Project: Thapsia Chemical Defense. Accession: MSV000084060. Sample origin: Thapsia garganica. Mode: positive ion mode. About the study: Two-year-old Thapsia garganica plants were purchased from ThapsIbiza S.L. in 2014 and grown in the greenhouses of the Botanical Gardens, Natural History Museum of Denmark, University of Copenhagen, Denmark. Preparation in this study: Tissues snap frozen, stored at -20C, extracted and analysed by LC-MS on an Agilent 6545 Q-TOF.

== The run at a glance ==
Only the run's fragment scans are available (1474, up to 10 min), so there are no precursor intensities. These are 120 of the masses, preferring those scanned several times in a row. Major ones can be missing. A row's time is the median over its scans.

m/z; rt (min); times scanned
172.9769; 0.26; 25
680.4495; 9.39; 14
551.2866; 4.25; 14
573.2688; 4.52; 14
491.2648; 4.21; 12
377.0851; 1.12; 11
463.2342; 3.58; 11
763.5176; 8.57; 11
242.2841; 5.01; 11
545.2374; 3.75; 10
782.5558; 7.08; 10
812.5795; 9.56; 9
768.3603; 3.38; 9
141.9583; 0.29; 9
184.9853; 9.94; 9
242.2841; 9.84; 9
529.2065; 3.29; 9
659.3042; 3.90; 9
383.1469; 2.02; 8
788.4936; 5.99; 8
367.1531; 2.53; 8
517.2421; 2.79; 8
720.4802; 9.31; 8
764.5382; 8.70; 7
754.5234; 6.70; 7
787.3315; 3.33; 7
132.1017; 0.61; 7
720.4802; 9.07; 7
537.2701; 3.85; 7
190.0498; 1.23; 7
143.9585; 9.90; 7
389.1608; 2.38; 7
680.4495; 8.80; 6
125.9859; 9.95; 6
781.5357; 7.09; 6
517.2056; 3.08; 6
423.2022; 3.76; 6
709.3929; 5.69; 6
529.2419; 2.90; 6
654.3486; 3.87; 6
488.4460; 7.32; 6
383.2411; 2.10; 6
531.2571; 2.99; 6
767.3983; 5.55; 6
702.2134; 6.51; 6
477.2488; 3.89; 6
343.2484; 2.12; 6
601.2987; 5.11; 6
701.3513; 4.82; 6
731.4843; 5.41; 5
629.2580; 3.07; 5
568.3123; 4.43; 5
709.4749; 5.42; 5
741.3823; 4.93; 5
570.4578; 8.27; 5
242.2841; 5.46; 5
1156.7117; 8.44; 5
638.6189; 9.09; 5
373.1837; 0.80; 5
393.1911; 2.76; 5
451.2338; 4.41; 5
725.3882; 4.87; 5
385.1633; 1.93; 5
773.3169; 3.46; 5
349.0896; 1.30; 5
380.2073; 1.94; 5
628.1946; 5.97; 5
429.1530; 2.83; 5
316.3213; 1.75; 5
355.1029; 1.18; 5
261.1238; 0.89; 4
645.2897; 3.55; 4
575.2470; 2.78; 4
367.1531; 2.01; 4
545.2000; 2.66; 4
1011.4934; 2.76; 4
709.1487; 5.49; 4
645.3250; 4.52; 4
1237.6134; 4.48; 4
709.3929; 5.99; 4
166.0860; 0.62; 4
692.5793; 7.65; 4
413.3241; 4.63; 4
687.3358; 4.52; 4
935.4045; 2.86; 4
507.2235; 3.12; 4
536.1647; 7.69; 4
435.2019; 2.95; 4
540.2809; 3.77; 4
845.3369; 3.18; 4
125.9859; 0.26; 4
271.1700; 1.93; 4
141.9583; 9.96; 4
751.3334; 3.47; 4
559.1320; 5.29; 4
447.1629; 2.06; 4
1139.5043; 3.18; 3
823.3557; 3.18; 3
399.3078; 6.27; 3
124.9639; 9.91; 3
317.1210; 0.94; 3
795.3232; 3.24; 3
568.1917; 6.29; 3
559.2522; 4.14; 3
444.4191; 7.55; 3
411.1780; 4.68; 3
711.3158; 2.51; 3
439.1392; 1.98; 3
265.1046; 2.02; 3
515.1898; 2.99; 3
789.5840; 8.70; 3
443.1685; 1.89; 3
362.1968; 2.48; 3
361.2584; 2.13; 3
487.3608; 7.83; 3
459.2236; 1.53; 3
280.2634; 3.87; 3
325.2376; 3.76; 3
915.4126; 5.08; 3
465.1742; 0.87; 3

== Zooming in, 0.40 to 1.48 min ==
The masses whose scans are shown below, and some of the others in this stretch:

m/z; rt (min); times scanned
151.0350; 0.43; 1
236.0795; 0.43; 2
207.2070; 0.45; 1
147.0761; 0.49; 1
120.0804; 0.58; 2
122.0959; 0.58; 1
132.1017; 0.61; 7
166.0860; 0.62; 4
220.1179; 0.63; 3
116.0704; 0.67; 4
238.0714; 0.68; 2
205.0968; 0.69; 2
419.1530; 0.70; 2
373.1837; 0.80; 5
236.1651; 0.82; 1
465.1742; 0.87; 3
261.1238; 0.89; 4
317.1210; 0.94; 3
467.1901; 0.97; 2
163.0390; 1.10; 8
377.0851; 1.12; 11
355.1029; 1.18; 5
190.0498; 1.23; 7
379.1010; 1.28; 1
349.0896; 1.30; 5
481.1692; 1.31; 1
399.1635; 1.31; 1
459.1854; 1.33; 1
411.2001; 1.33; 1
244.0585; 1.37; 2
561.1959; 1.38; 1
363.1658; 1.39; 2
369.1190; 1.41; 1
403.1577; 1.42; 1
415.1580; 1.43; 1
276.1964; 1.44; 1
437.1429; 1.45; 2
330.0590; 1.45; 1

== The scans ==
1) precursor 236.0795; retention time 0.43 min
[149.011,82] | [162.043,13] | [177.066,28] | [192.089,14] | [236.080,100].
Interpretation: Best ion formula, uncertain: C9H15KN3O2+. Another ion of the same compound would help confirm this.
Peak assignments:
  149.011: C5H6KN2O+ loss of C4H9NO
  162.043: C6H9KN3+ loss of C3H6O2
  192.089: C8H15KN3+ loss of CO2
  236.080: C9H15KN3O2+ precursor

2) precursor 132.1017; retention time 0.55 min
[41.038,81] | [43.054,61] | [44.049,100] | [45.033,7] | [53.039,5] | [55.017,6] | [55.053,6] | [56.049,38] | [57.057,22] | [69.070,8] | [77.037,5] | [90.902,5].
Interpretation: C6H14NO2+; most likely C6H13NO2 as [M+H]+. No structure assigned. Class: Carboxylic acids and derivatives.
Possible structures for C6H13NO2 [M+H]+ (probability):
  Leucine, CC(C)CC(N)C(=O)O: 40%
  Isoleucine, CCC(C)C(N)C(=O)O: 20%
  not listed: 40%
Peak assignments:
  41.038: C3H5+ loss of C3H9NO2
  43.054: C3H7+ loss of C3H7NO2
  44.049: C2H6N+ loss of C4H8O2
  45.033: C2H5O+ loss of C4H9NO
  53.039: C4H5+
  55.017: C3H3O+
  56.049: C3H6N+ loss of C3H8O2
  69.070: C5H9+ loss of CH5NO2

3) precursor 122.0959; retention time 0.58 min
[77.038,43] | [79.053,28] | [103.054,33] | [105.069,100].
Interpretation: Mass differences fit NH3 to 105.069, C2H7N to 77.038. Tentative formulas, best first: C8H12N+, score 0.89. Assuming C8H12N+: assigned product ions: 105.069 C8H9+, 79.053 C6H7+, 77.038 C6H5+. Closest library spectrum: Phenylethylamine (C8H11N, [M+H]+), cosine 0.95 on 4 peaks; too weak to name it.

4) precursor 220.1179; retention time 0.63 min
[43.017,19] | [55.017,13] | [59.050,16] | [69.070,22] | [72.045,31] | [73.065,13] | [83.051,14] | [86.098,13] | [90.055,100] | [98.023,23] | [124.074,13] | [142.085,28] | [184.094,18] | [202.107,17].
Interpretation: Tentative: pantothenic acid (C9H17NO5, [M+H]+), CC(C)(CO)C(O)C(=O)NCCC(=O)O, or a close isomer.
Peak assignments:
  43.017: C2H3O+
  55.017: C3H3O+
  59.050: C3H7O+
  69.070: C5H9+
  72.045: C3H6NO+
  90.055: C3H8NO2+
  98.023: C4H4NO2+
  142.085: C7H12NO2+ loss of C2H6O3
  202.107: C9H16NO4+ loss of H2O

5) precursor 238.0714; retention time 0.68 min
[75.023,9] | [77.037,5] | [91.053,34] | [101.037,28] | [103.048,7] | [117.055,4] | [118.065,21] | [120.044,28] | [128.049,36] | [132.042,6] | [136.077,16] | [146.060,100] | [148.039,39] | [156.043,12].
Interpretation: C11H12NO5+; most likely C11H11NO5 as [M+H]+. No structure assigned.
Peak assignments:
  91.053: C7H7+
  117.055: C5H9O3+
  118.065: C8H8N+
  120.044: C7H6NO+
  128.049: C9H6N+
  146.060: C9H8NO+ loss of C2H4O4
  148.039: C8H6NO2+ loss of C3H6O3

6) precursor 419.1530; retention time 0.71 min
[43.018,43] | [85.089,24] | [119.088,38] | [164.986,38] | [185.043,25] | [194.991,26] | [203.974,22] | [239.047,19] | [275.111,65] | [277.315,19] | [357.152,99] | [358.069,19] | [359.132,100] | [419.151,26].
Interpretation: Mass differences fit C2H4O2 to 359.132. Fragments with one fitting formula: 43.018 C2H3O+.

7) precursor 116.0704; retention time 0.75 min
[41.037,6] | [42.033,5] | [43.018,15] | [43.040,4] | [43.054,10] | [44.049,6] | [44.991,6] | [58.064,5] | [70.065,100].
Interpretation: C5H9NO2, [M+H]+: Proline or an isomer (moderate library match). O=C(O)C1CCCN1. Compound class: Organic acids and derivatives > Carboxylic acids and derivatives.
Peak assignments:
  43.054: C3H7+ loss of C2H3NO2
  44.049: C2H6N+ loss of C3H4O2
  70.065: C4H8N+ loss of CH2O2

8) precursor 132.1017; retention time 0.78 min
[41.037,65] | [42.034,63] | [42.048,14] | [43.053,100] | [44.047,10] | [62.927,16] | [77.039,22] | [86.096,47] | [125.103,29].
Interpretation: C6H14NO2+; most likely C6H13NO2 as [M+H]+. No structure assigned. Class: Carboxylic acids and derivatives.
Possible structures for C6H13NO2 [M+H]+ (probability):
  Norleucine, CCCCC(N)C(=O)O: 30%
  Leucine, CC(C)CC(N)C(=O)O: 5%
  not listed: 65%
Peak assignments:
  42.034: C2H4N+ loss of C4H10O2
  43.053: C3H7+ loss of C3H7NO2
  86.096: C5H12N+ loss of CH2O2

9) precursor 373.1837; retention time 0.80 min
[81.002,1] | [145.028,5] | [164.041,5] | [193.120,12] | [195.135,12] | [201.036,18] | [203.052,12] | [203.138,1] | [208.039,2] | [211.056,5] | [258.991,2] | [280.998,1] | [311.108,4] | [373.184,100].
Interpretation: C16H30NaO8+; most likely C16H30O8 as [M+Na]+. No structure assigned. Class: Fatty Acyls.
Peak assignments:
  145.028: C9H5O2+
  193.120: C10H18NaO2+
  195.135: C10H20NaO2+
  201.036: C6H10NaO6+
  203.052: C6H12NaO6+
  211.056: C8H12NaO5+
  373.184: C16H30NaO8+ precursor

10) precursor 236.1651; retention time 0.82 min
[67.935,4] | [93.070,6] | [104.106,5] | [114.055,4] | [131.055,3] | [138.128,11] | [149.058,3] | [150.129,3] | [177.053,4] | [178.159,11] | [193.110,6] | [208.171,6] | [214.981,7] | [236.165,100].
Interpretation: Best ion formula, uncertain: C14H22NO2+.

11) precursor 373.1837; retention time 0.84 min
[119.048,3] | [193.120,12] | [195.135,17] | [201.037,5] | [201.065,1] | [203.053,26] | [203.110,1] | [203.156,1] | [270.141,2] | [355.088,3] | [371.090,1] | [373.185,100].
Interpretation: C16H30NaO8+; most likely C16H30O8 as [M+Na]+. No structure assigned.
Peak assignments:
  119.048: C8H7O+
  193.120: C10H18NaO2+
  195.135: C10H20NaO2+
  201.037: C6H10NaO6+
  203.053: C6H12NaO6+
  373.185: C16H30NaO8+ precursor

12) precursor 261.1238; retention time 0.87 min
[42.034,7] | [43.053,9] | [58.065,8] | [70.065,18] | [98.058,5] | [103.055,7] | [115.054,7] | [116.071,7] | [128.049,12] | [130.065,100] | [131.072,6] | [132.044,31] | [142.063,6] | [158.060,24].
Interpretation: C14H17N2O3+; most likely C14H16N2O3 as [M+H]+. No structure assigned.
Peak assignments:
  42.034: C2H4N+
  43.053: C3H7+
  58.065: C3H8N+
  70.065: C4H8N+
  103.055: C8H7+
  115.054: C9H7+
  116.071: C5H10NO2+
  128.049: C9H6N+
  130.065: C9H8N+
  132.044: C8H6NO+
  158.060: C10H8NO+

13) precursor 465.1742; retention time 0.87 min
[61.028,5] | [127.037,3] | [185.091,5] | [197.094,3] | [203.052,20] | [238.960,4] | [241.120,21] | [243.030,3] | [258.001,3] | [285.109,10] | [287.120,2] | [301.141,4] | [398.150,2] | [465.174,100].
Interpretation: C21H30NaO10+; most likely C21H30O10 as [M+Na]+. No structure assigned.
Peak assignments:
  61.028: C2H5O2+
  127.037: C4H8NaO3+
  197.094: C12H14NaO+
  203.052: C6H12NaO6+
  241.120: C14H18NaO2+
  258.001: C9H6O9+•
  285.109: C15H18NaO4+
  301.141: C16H22NaO4+
  465.174: C21H30NaO10+ precursor

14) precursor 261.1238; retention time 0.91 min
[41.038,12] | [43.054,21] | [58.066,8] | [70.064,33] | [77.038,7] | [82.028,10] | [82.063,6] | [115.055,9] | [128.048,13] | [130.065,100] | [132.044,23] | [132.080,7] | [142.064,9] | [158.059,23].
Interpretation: C14H17N2O3+; most likely C14H16N2O3 as [M+H]+. No structure assigned.
Peak assignments:
  41.038: C3H5+
  43.054: C3H7+
  58.066: C3H8N+
  70.064: C4H8N+
  77.038: C6H5+
  82.028: C4H4NO+
  115.055: C9H7+
  130.065: C9H8N+
  132.044: C8H6NO+
  132.080: C9H10N+
  142.064: C10H8N+
  158.059: C10H8NO+

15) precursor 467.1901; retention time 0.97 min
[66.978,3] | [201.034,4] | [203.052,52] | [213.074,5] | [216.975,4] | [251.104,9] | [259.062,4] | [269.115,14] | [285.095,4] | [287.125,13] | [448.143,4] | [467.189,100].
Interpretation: C21H32NaO10+; most likely C21H32O10 as [M+Na]+. No structure assigned.
Peak assignments:
  66.978: CNaO2+
  203.052: C6H12NaO6+
  213.074: C10H13O5+
  269.115: C15H18NaO3+
  287.125: C15H20NaO4+
  467.189: C21H32NaO10+ precursor

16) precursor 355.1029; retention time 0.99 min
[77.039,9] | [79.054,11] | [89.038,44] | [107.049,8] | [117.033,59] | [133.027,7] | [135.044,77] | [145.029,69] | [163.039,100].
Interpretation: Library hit: Chlorogenic Acid; C16H18O9; [M+H]+; C(=O)(O)C1(O)CC(O)C(O)C(OC(=O)C=Cc2ccc(O)c(O)c2)C1. Could also be Cryptochlorogenic acid (O=C(C=Cc1ccc(O)c(O)c1)OC1C(O)CC(O)(C(=O)O)CC1O).
Peak assignments:
  77.039: C6H5+
  79.054: C6H7+
  89.038: C7H5+
  107.049: C7H7O+
  117.033: C8H5O+
  135.044: C8H7O2+
  145.029: C9H5O2+
  163.039: C9H7O3+

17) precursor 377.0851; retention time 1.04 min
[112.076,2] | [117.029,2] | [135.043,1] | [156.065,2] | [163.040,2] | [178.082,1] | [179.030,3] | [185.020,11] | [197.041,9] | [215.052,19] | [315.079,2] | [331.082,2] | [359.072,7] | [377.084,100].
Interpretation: Comes out with scan 16, and together they fit one molecule, C16H18O9, as [M+H]+ there and [M+Na]+ here. Neutral formula C16H18O9 ([M+Na]+); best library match Chlorogenic Acid, SMILES c1(O)cc(C=CC(=O)OC2CC(O)(C(=O)O)CC(O)C2O)ccc1O.
Peak assignments:
  179.030: C7H8NaO4+
  185.020: C9H6NaO3+
  197.041: C7H10NaO5+
  215.052: C7H12NaO6+
  359.072: C16H16NaO8+ loss of H2O
  377.084: C16H18NaO9+ precursor

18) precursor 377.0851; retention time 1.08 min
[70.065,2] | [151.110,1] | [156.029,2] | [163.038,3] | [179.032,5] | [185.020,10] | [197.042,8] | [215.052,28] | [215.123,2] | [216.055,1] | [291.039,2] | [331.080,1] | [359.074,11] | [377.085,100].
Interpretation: Appears at about the same time as scan 16, and together they fit one molecule, C16H18O9, as [M+H]+ there and [M+Na]+ here. Chlorogenic Acid, C16H18O9, [M+Na]+, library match (level 2). SMILES O=C(C=Cc1ccc(O)c(O)c1)OC1CC(O)(C(=O)O)CC(O)C1O. Class: Organic oxygen compounds > Organooxygen compounds.
Peak assignments:
  163.038: C9H7O3+ caffeoyl acylium
  179.032: C7H8NaO4+
  185.020: C9H6NaO3+
  197.042: C7H10NaO5+
  215.052: C7H12NaO6+
  359.074: C16H16NaO8+ loss of H2O
  377.085: C16H18NaO9+ precursor

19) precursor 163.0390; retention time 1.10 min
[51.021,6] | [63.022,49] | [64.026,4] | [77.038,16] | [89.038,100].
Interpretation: The ion is C9H7O3+. Possibly formed in the source.
Peak assignments:
  63.022: C5H3+
  77.038: C6H5+ loss of C3H2O3
  89.038: C7H5+ loss of C2H2O3

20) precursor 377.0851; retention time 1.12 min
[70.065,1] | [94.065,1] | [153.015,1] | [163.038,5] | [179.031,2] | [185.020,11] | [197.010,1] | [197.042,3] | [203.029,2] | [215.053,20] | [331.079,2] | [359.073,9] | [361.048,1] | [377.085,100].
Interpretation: Appears at about the same time as scan 16, and the two masses fit one molecule, C16H18O9, as [M+H]+ there and [M+Na]+ here. Putatively Chlorogenic Acid (C16H18O9, [M+Na]+): O=C(C=Cc1ccc(O)c(O)c1)OC1CC(O)(C(=O)O)CC(O)C1O.
Peak assignments:
  163.038: C9H7O3+ caffeoyl acylium
  179.031: C7H8NaO4+
  185.020: C9H6NaO3+
  197.042: C7H10NaO5+
  215.053: C7H12NaO6+
  359.073: C16H16NaO8+ loss of H2O
  377.085: C16H18NaO9+ precursor

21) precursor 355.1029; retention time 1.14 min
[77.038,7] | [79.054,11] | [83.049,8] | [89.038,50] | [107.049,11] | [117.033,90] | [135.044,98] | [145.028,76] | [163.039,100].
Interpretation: Neutral formula C16H18O9 ([M+H]+); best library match Chlorogenic Acid, SMILES O=C(C=Cc1ccc(O)c(O)c1)OC1CC(O)(C(=O)O)CC(O)C1O. The spectrum does not separate it from Cryptochlorogenic acid (O=C(C=Cc1ccc(O)c(O)c1)OC1C(O)CC(O)(C(=O)O)CC1O).
Peak assignments:
  77.038: C6H5+
  79.054: C6H7+
  83.049: C5H7O+
  89.038: C7H5+
  107.049: C7H7O+
  117.033: C8H5O+
  135.044: C8H7O2+
  145.028: C9H5O2+
  163.039: C9H7O3+

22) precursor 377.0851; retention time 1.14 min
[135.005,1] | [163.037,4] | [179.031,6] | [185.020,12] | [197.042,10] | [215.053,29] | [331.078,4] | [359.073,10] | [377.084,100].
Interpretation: Comes out with scan 16, and the two masses fit one molecule, C16H18O9, as [M+H]+ there and [M+Na]+ here. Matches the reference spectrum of Chlorogenic Acid. Formula C16H18O9, ion [M+Na]+, structure Oc1cc(C=CC(=O)OC2CC(O)(C(=O)O)CC(O)C2O)ccc1O. Belongs to Organic oxygen compounds > Organooxygen compounds.
Peak assignments:
  179.031: C7H8NaO4+
  185.020: C9H6NaO3+
  197.042: C7H10NaO5+
  215.053: C7H12NaO6+
  359.073: C16H16NaO8+ loss of H2O
  377.084: C16H18NaO9+ precursor

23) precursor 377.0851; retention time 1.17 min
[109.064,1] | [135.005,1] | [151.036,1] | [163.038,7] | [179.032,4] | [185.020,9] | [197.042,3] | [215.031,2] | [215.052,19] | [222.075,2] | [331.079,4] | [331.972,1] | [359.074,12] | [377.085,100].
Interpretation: Elutes with scan 16, and the two masses fit one molecule, C16H18O9, as [M+H]+ there and [M+Na]+ here. Chlorogenic Acid, C16H18O9, [M+Na]+, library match (level 2). SMILES O=C(C=Cc1ccc(O)c(O)c1)OC1CC(O)(C(=O)O)CC(O)C1O.
Peak assignments:
  163.038: C9H7O3+ caffeoyl acylium
  179.032: C7H8NaO4+
  185.020: C9H6NaO3+
  197.042: C7H10NaO5+
  215.052: C7H12NaO6+
  359.074: C16H16NaO8+ loss of H2O
  377.085: C16H18NaO9+ precursor

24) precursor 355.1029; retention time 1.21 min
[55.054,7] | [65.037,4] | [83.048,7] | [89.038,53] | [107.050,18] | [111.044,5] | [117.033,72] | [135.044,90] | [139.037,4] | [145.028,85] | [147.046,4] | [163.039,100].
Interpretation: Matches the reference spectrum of Chlorogenic Acid. Formula C16H18O9, ion [M+H]+, structure O=C(C=Cc1ccc(O)c(O)c1)OC1CC(O)(C(=O)O)CC(O)C1O. The isomer Cryptochlorogenic acid (O=C(C=Cc1ccc(O)c(O)c1)OC1C(O)CC(O)(C(=O)O)CC1O) fits about as well.
Peak assignments:
  55.054: C4H7+
  83.048: C5H7O+
  89.038: C7H5+
  107.050: C7H7O+
  111.044: C6H7O2+
  117.033: C8H5O+
  135.044: C8H7O2+
  145.028: C9H5O2+
  163.039: C9H7O3+

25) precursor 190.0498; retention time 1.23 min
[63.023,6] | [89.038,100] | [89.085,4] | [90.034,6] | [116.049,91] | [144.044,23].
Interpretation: Level 2: Kynurenic acid | C10H7NO3 | [M+H]+ | O=C(O)c1cc(O)c2ccccc2n1. Compound class: Organoheterocyclic compounds > Quinolines and derivatives.
Peak assignments:
  63.023: C5H3+
  89.038: C7H5+
  90.034: C6H4N+
  116.049: C8H6N+ loss of C2H2O3
  144.044: C9H6NO+ loss of CH2O2

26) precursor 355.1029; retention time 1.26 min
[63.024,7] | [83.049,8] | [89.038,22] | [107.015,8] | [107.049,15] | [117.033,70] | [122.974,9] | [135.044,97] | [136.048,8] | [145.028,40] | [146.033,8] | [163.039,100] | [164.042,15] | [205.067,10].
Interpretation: Tentative: Chlorogenic Acid (C16H18O9, [M+H]+), O=C(C=Cc1ccc(O)c(O)c1)OC1CC(O)(C(=O)O)CC(O)C1O, or a close isomer. The isomer Cryptochlorogenic acid (O=C(C=Cc1ccc(O)c(O)c1)OC1C(O)CC(O)(C(=O)O)CC1O) fits about as well. (Organooxygen compounds).
Peak assignments:
  83.049: C5H7O+
  89.038: C7H5+
  107.049: C7H7O+
  117.033: C8H5O+
  135.044: C8H7O2+
  145.028: C9H5O2+
  163.039: C9H7O3+

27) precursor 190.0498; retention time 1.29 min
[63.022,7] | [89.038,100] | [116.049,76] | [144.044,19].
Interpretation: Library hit: Kynurenic acid; C10H7NO3; [M+H]+; O=C(O)c1cc(O)c2ccccc2n1. Compound class: Quinolines and derivatives.
Peak assignments:
  63.022: C5H3+
  89.038: C7H5+
  116.049: C8H6N+ loss of C2H2O3
  144.044: C9H6NO+ loss of CH2O2

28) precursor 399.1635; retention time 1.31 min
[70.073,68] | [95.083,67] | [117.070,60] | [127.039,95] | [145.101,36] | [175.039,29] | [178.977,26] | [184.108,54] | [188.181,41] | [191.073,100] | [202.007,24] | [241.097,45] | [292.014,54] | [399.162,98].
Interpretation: Fragments with one fitting formula: 145.101 C11H13+, 117.070 C9H9+.

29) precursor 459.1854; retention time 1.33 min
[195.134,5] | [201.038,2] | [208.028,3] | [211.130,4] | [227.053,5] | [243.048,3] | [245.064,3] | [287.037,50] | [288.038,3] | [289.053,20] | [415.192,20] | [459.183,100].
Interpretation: C19H32NaO11+; most likely C19H32O11 as [M+Na]+. No structure assigned.
Peak assignments:
  195.134: C10H20NaO2+
  201.038: C8H9O6+
  211.130: C10H20NaO3+
  227.053: C8H12NaO6+
  243.048: C8H12NaO7+
  245.064: C10H13O7+
  287.037: C9H12NaO9+
  415.192: C18H32NaO9+ loss of CO2
  459.183: C19H32NaO11+ precursor

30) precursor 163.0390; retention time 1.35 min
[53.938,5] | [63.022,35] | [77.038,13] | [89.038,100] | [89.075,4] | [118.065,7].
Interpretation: The ion is C9H7O3+.
Peak assignments:
  63.022: C5H3+
  77.038: C6H5+ loss of C3H2O3
  89.038: C7H5+ loss of C2H2O3

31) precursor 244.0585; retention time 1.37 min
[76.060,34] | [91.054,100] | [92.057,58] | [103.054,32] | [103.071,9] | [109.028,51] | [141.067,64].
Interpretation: C11H11NNaO4+; most likely C11H11NO4 as [M+Na]+. No structure assigned. Another ion of the same compound would help confirm this.
Peak assignments:
  91.054: C7H7+
  103.054: C8H7+
  109.028: C6H5O2+

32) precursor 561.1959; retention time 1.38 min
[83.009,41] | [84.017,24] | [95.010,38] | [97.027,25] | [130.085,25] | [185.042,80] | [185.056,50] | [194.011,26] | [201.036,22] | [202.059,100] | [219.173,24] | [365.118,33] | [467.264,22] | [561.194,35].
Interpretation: Best ion formula, uncertain: C26H34NaO12+. A better scan would help confirm this.
Possible structures for C26H34O12 [M+Na]+ (probability):
  borapetoside A, CC12CC(c3ccoc3)OC(=O)C1CC1OC(=O)C3(O)C(OC4OC(CO)C(O)C(O)C4O)CCC2C13C: 11%
  not listed: 89%
Peak assignments:
  83.009: C2H4NaO2+
  95.010: C3H4NaO2+
  97.027: C3H6NaO2+
  185.042: C6H10NaO5+
  185.056: C10H10NaO2+
  201.036: C6H10NaO6+
  202.059: C10H11NaO3+•
  219.173: C15H23O+
  365.118: C16H22NaO8+
  561.194: C26H34NaO12+ precursor

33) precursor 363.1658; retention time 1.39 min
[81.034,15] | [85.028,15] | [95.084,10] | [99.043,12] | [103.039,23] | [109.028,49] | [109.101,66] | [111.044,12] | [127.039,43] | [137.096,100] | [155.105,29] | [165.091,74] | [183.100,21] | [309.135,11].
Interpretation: C16H27O9+; most likely C16H26O9 as [M+H]+. No structure assigned.
Peak assignments:
  81.034: C5H5O+
  85.028: C4H5O2+
  95.084: C7H11+
  99.043: C5H7O2+
  103.039: C4H7O3+
  109.028: C6H5O2+
  109.101: C8H13+
  111.044: C6H7O2+
  127.039: C6H7O3+
  137.096: C9H13O+
  155.105: C9H15O2+
  165.091: C10H13O2+
  183.100: C10H15O3+

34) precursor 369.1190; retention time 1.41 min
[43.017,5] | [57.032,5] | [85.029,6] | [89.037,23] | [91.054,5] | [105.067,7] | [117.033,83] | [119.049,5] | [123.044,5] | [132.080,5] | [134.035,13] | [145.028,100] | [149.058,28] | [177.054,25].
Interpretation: C17H20O9, [M+H]+: 3-O-Feruloylquinic acid or an isomer (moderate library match). COc1cc(C=CC(=O)OC2CC(O)(C(=O)O)CC(O)C2O)ccc1O Alternative with the same formula: Methyl chlorogenate (COC(=O)C1(O)CC(O)C(O)C(OC(=O)C=Cc2ccc(O)c(O)c2)C1). (Organic oxygen compounds / Organooxygen compounds).
Peak assignments:
  89.037: C7H5+
  91.054: C7H7+
  117.033: C8H5O+
  134.035: C8H6O2+•
  145.028: C9H5O2+
  149.058: C9H9O2+
  177.054: C10H9O3+

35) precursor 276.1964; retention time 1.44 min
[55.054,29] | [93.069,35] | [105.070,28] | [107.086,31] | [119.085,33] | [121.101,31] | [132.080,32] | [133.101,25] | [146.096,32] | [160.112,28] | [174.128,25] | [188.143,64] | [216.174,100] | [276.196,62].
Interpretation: The ion is C17H26NO2+.
Peak assignments:
  55.054: C4H7+
  93.069: C7H9+
  105.070: C8H9+
  107.086: C8H11+
  119.085: C9H11+
  121.101: C9H13+
  132.080: C9H10N+
  133.101: C10H13+
  146.096: C10H12N+
  160.112: C11H14N+
  174.128: C12H16N+
  188.143: C13H18N+ loss of C4H8O2
  216.174: C15H22N+ loss of C2H4O2
  276.196: C17H26NO2+ precursor

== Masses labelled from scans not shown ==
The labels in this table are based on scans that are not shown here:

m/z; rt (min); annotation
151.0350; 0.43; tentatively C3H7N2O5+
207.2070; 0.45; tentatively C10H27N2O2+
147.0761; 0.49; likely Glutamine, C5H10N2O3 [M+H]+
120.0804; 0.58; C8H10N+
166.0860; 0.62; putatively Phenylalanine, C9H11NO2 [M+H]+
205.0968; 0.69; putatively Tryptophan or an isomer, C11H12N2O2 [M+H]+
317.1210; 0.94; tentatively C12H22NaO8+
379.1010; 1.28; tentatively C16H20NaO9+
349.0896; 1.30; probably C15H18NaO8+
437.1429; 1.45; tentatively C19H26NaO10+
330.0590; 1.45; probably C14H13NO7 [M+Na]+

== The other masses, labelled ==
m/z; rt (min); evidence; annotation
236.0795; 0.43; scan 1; tentatively C9H15KN3O2+
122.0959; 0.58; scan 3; unknown
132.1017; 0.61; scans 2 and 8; probably C6H13NO2 [M+H]+
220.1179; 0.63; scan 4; tentatively pantothenic acid or an isomer, C9H17NO5 [M+H]+
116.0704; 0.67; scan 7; tentatively Proline or an isomer, C5H9NO2 [M+H]+
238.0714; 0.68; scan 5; probably C11H11NO5 [M+H]+
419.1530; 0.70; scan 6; unknown
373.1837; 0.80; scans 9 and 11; probably C16H30O8 [M+Na]+
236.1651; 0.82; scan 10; tentatively C14H22NO2+
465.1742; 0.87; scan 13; probably C21H30O10 [M+Na]+
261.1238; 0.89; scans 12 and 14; probably C14H16N2O3 [M+H]+
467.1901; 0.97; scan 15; probably C21H32O10 [M+Na]+
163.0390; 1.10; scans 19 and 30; C9H7O3+
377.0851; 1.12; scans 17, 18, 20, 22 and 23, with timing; probably [M+Na]+ of the molecule that gives 355.1029 (putatively Chlorogenic Acid or an isomer)
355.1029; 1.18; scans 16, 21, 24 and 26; putatively Chlorogenic Acid or an isomer, C16H18O9 [M+H]+
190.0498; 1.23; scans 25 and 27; putatively Kynurenic acid, C10H7NO3 [M+H]+
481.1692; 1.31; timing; probably [M+2Na-H]+ of the molecule that gives 459.1854 (C19H32O11)
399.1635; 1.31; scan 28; unknown
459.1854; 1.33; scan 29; probably C19H32O11 [M+Na]+
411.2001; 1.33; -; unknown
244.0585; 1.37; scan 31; probably C11H11NO4 [M+Na]+
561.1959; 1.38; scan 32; tentatively C26H34NaO12+
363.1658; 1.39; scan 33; probably C16H26O9 [M+H]+
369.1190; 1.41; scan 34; tentatively 3-O-Feruloylquinic acid or an isomer, C17H20O9 [M+H]+
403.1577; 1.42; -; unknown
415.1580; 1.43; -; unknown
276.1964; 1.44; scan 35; C17H26NO2+

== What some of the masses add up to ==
- At 1.18 min, 2 masses probably come from one molecule, putatively Chlorogenic Acid or an isomer (C16H18O9): 355.1029 [M+H]+ and 377.0851 [M+Na]+.
- At 1.33 min, 2 masses probably come from one molecule, C19H32O11: 459.1854 [M+Na]+ and 481.1692 [M+2Na-H]+.